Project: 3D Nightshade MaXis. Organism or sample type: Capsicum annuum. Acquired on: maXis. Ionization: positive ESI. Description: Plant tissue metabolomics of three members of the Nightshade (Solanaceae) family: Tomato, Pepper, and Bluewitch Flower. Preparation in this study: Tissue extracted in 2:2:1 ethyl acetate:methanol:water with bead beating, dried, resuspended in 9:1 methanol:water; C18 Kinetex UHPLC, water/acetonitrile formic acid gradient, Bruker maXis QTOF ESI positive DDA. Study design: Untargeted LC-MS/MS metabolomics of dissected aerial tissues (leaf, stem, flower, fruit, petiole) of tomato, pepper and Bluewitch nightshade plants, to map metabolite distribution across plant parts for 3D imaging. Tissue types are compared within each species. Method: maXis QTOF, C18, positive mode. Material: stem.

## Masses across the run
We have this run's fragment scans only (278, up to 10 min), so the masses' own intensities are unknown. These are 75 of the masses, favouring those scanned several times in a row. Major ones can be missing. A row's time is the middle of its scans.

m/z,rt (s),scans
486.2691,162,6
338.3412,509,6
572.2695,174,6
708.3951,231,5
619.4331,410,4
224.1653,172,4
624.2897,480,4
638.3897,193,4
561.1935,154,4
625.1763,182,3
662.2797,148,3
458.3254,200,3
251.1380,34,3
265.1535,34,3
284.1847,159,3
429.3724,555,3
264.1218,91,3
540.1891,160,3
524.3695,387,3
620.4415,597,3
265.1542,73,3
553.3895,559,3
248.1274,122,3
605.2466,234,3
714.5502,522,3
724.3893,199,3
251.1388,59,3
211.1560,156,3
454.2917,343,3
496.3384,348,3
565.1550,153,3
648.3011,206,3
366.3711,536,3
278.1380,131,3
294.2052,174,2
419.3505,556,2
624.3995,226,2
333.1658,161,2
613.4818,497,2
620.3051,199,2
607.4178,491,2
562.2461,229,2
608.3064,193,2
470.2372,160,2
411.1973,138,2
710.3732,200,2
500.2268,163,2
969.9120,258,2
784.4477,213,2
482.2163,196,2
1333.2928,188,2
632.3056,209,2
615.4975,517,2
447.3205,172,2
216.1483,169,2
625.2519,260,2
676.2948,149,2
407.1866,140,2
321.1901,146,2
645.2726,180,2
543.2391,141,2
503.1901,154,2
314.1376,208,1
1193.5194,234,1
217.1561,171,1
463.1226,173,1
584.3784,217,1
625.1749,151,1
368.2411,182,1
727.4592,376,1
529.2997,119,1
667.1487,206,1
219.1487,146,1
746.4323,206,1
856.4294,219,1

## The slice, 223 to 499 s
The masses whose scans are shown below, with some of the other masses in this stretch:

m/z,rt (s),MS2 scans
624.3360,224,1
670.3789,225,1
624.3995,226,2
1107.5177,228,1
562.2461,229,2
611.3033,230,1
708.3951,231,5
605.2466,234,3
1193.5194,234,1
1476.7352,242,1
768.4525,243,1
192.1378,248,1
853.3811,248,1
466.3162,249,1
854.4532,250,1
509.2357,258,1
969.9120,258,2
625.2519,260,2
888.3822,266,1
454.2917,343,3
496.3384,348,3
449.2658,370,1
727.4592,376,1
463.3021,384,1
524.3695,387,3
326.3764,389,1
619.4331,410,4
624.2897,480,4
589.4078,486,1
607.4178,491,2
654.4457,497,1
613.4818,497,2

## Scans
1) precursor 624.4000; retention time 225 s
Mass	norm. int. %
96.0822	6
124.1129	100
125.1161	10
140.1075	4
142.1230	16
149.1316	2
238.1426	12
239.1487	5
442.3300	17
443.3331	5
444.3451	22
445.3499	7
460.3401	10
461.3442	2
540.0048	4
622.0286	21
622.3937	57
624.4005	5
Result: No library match. No confident formula. Fragments with one fitting formula: 142.1230 C8H16NO+.

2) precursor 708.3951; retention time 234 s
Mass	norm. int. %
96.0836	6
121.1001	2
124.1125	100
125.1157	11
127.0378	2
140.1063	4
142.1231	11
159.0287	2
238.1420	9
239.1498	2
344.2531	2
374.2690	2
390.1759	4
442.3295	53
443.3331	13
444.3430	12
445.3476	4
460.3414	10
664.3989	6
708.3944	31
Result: Tentative composition C37H58NO12+.
Fragment ions:
- 708.3944 precursor
- 460.3414 C28H46NO4+
- 142.1231 C8H16NO+
- 140.1063 C8H14NO+

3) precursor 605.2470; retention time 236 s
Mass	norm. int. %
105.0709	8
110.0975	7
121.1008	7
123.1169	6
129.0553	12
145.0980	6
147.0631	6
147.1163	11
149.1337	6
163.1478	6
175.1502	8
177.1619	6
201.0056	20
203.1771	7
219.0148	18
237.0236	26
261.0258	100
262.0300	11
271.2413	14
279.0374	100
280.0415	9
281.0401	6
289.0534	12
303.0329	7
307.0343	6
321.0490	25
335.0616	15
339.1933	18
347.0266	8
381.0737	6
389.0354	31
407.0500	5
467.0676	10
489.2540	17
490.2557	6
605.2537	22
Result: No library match. No confident formula. Fragments with one fitting formula: 163.1478 C12H19+, 147.1163 C11H15+, 129.0553 C6H9O3+, 123.1169 C9H15+, 121.1008 C9H13+.

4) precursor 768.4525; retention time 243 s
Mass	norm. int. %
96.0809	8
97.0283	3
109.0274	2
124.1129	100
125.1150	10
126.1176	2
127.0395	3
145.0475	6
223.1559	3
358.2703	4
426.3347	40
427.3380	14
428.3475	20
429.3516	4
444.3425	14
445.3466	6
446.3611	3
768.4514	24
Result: Tentatively the lipid Hex2Cer 28:6;O2 (C40H65NO13, [M+H]+).
Fragment ions:
- 768.4514 precursor
- 96.0809 C6H10N+

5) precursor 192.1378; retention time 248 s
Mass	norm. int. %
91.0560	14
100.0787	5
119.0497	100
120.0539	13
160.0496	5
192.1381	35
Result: The ion is C12H18NO+. Likely class: Benzene and substituted derivatives. A better scan would help confirm this.
Fragment ions:
- 192.1381 precursor
- 119.0497 C8H7O+

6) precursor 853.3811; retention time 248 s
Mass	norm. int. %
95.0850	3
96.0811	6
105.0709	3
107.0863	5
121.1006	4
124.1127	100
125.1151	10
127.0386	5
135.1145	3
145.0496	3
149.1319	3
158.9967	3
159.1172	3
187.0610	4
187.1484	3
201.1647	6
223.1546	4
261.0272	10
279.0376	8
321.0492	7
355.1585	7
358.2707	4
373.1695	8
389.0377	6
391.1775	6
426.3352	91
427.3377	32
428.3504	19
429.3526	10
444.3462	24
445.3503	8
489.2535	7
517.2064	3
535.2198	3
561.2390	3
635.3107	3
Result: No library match. No confident formula. Fragments with one fitting formula: 96.0811 C6H10N+.

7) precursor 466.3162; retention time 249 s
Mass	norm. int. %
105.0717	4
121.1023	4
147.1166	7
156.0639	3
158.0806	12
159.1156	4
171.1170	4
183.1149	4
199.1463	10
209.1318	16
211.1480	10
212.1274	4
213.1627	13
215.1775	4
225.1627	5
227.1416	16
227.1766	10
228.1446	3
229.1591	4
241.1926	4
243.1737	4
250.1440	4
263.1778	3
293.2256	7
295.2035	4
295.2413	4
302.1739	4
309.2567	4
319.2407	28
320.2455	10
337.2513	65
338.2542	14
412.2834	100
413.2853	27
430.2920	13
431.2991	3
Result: Tentative: glycocholic acid (C26H43NO6, [M+H]+), CC(CCC(=O)NCC(=O)O)C1CCC2C3C(O)CC4CC(O)CCC4(C)C3CC(O)C12C, or a close isomer.
Fragment ions:
- 412.2834 C26H38NO3+
- 337.2513 C24H33O+
- 319.2407 C24H31+
- 243.1737 C17H23O+
- 229.1591 C16H21O+
- 225.1627 C17H21+
- 213.1627 C16H21+
- 211.1480 C16H19+
- 209.1318 C16H17+
- 171.1170 C13H15+
- 158.0806 C7H12NO3+

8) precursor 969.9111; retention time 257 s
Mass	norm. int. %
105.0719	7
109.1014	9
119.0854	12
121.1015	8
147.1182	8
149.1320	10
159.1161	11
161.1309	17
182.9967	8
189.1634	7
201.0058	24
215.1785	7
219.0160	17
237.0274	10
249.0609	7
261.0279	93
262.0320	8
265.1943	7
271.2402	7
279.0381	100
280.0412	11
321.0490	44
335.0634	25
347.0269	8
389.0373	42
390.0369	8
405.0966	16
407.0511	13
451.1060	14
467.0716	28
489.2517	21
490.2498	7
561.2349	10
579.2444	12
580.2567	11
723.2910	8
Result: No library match. No confident formula. Fragments with one fitting formula: 159.1161 C12H15+, 149.1320 C11H17+, 121.1015 C9H13+, 119.0854 C9H11+, 109.1014 C8H13+.

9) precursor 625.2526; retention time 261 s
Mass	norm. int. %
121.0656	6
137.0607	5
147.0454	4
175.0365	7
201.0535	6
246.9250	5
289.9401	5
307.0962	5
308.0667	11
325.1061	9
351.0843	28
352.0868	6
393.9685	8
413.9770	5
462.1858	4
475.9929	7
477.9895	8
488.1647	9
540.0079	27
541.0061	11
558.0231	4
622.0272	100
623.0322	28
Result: The ion is C36H37N2O8+. Some main peaks are unassigned, so the spectrum may be mixed.

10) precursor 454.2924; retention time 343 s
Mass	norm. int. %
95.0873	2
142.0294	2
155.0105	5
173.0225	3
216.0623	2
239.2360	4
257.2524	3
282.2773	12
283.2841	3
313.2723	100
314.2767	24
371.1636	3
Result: lysophosphatidylethanolamine; LPE 16:0; C21H44NO7P; [M+H]+. Branching and the place of the chain on the backbone are not determined.
Fragment ions:
- 313.2723 C19H37O3+
- 155.0105 C3H8O5P+

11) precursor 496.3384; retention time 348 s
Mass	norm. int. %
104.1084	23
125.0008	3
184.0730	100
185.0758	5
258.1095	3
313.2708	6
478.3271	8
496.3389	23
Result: Lipid: LPC 16:0 (C24H50NO7P, [M+H]+). Branching and the place of the chain on the backbone are not determined.
Fragment ions:
- 496.3389 precursor
- 478.3271 C24H49NO6P+
- 184.0730 C5H15NO4P+

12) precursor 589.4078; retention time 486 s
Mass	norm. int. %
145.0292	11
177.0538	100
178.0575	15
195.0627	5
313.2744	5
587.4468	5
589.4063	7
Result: Likely formula C35H56O7 ([M+H]+, ion C35H57O7+).
Fragment ions:
- 589.4063 precursor
- 313.2744 C19H37O3+
- 177.0538 C10H9O3+
- 145.0292 C9H5O2+
Ranked candidates for C35H56O7 [M+H]+:
- 0.40 COc1cc(C=CC(=O)OCC2COC(=O)CCCCCCCCCCCCCCCCCCCCCO2)ccc1O
- 0.60 not listed

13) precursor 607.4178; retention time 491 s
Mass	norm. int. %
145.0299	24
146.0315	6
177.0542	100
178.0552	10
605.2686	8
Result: Tentative composition C35H59O8+. Another ion of the same compound would help confirm this.
Fragment ions:
- 177.0542 C10H9O3+

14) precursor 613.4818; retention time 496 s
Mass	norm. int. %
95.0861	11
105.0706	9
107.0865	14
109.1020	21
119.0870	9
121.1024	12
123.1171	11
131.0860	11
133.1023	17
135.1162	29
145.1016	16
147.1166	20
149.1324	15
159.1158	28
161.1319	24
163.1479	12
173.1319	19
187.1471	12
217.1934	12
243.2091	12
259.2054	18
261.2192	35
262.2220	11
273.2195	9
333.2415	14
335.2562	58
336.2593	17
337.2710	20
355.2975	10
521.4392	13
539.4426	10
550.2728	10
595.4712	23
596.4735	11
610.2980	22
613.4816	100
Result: Likely formula C39H64O5 ([M+H]+, ion C39H65O5+).
Fragment ions:
- 613.4816 precursor
- 595.4712 C39H63O4+
- 355.2975 C25H39O+
- 335.2562 C21H35O3+
- 333.2415 C21H33O3+
- 259.2054 C18H27O+
- 187.1471 C14H19+
- 173.1319 C13H17+
- 163.1479 C12H19+
- 161.1319 C12H17+
- 149.1324 C11H17+
- 147.1166 C11H15+
- 145.1016 C11H13+
- 135.1162 C10H15+
- 131.0860 C10H11+
- 123.1171 C9H15+
- 109.1020 C8H13+
- 107.0865 C8H11+
- 105.0706 C8H9+
- 95.0861 C7H11+

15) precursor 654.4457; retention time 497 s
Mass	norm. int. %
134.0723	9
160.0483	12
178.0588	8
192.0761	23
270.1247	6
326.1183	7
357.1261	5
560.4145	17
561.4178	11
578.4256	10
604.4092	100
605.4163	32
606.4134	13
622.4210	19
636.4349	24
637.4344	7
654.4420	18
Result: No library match. Ranked ion formulas (unconfirmed): C38H60N3O6+, score 0.45. Neutral losses: H2O to 636.4349, CH4O to 622.4210.

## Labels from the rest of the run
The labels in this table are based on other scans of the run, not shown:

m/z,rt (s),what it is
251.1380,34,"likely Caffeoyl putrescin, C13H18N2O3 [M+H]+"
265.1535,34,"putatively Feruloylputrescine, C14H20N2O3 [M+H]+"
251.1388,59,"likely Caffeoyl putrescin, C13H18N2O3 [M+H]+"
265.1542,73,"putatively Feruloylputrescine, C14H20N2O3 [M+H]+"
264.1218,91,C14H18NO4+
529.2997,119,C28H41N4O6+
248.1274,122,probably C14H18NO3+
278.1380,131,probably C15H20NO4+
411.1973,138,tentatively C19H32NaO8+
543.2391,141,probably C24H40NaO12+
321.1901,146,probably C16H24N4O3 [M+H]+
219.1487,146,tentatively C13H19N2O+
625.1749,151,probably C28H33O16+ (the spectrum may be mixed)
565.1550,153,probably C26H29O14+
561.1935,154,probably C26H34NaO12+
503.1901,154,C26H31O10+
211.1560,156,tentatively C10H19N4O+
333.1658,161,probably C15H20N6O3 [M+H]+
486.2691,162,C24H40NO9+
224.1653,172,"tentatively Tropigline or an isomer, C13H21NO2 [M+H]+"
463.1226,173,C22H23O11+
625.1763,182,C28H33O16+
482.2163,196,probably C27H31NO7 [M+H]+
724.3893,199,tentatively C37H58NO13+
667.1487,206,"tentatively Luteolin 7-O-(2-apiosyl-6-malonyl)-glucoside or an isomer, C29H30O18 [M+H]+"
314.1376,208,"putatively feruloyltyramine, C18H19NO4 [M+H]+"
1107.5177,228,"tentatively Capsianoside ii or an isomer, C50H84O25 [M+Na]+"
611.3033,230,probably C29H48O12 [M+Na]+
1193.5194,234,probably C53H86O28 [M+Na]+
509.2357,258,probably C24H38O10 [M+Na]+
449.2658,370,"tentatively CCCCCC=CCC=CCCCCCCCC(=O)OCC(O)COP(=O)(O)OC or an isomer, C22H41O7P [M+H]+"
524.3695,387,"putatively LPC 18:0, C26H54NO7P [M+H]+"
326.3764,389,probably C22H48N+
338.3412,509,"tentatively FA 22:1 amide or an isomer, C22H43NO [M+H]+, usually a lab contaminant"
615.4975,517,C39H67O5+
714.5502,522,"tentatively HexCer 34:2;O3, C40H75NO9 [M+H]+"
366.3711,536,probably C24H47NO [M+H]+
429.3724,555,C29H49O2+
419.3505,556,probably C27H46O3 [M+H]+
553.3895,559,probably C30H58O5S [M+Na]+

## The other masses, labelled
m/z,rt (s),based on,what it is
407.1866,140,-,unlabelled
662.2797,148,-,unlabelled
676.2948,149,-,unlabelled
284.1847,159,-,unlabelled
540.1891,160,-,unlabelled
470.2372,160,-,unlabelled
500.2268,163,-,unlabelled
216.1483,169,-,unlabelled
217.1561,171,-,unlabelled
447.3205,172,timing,probably [2M+H]+ of the molecule that gives 224.1653 (tentatively Tropigline or an isomer)
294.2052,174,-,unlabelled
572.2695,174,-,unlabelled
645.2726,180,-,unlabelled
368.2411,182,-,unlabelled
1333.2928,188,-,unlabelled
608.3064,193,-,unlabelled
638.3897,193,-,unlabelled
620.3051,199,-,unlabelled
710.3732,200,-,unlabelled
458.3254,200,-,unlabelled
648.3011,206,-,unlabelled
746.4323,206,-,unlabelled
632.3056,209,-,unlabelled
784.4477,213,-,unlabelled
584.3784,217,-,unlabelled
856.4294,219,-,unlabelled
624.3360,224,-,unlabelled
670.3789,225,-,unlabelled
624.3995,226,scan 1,unlabelled
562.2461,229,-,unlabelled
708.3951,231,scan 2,tentatively C37H58NO12+
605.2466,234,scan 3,unlabelled
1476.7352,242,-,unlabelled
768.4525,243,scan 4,"tentatively Hex2Cer 28:6;O2, C40H65NO13 [M+H]+"
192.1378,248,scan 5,probably C12H18NO+
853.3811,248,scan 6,unlabelled
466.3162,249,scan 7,"tentatively glycocholic acid or an isomer, C26H43NO6 [M+H]+"
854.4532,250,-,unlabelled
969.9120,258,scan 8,unlabelled
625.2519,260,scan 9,probably C36H37N2O8+ (the spectrum may be mixed)
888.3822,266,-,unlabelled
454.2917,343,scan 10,"LPE 16:0, C21H44NO7P [M+H]+"
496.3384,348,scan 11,"LPC 16:0, C24H50NO7P [M+H]+"
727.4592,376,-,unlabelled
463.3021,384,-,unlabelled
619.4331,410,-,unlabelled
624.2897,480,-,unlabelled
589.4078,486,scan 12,probably C35H56O7 [M+H]+
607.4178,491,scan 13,tentatively C35H59O8+
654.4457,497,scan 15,unlabelled
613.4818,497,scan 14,probably C39H64O5 [M+H]+
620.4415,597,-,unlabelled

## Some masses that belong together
- At 172 s, 2 masses probably come from one molecule, tentatively Tropigline or an isomer (C13H21NO2): 224.1653 [M+H]+ and 447.3205 [2M+H]+.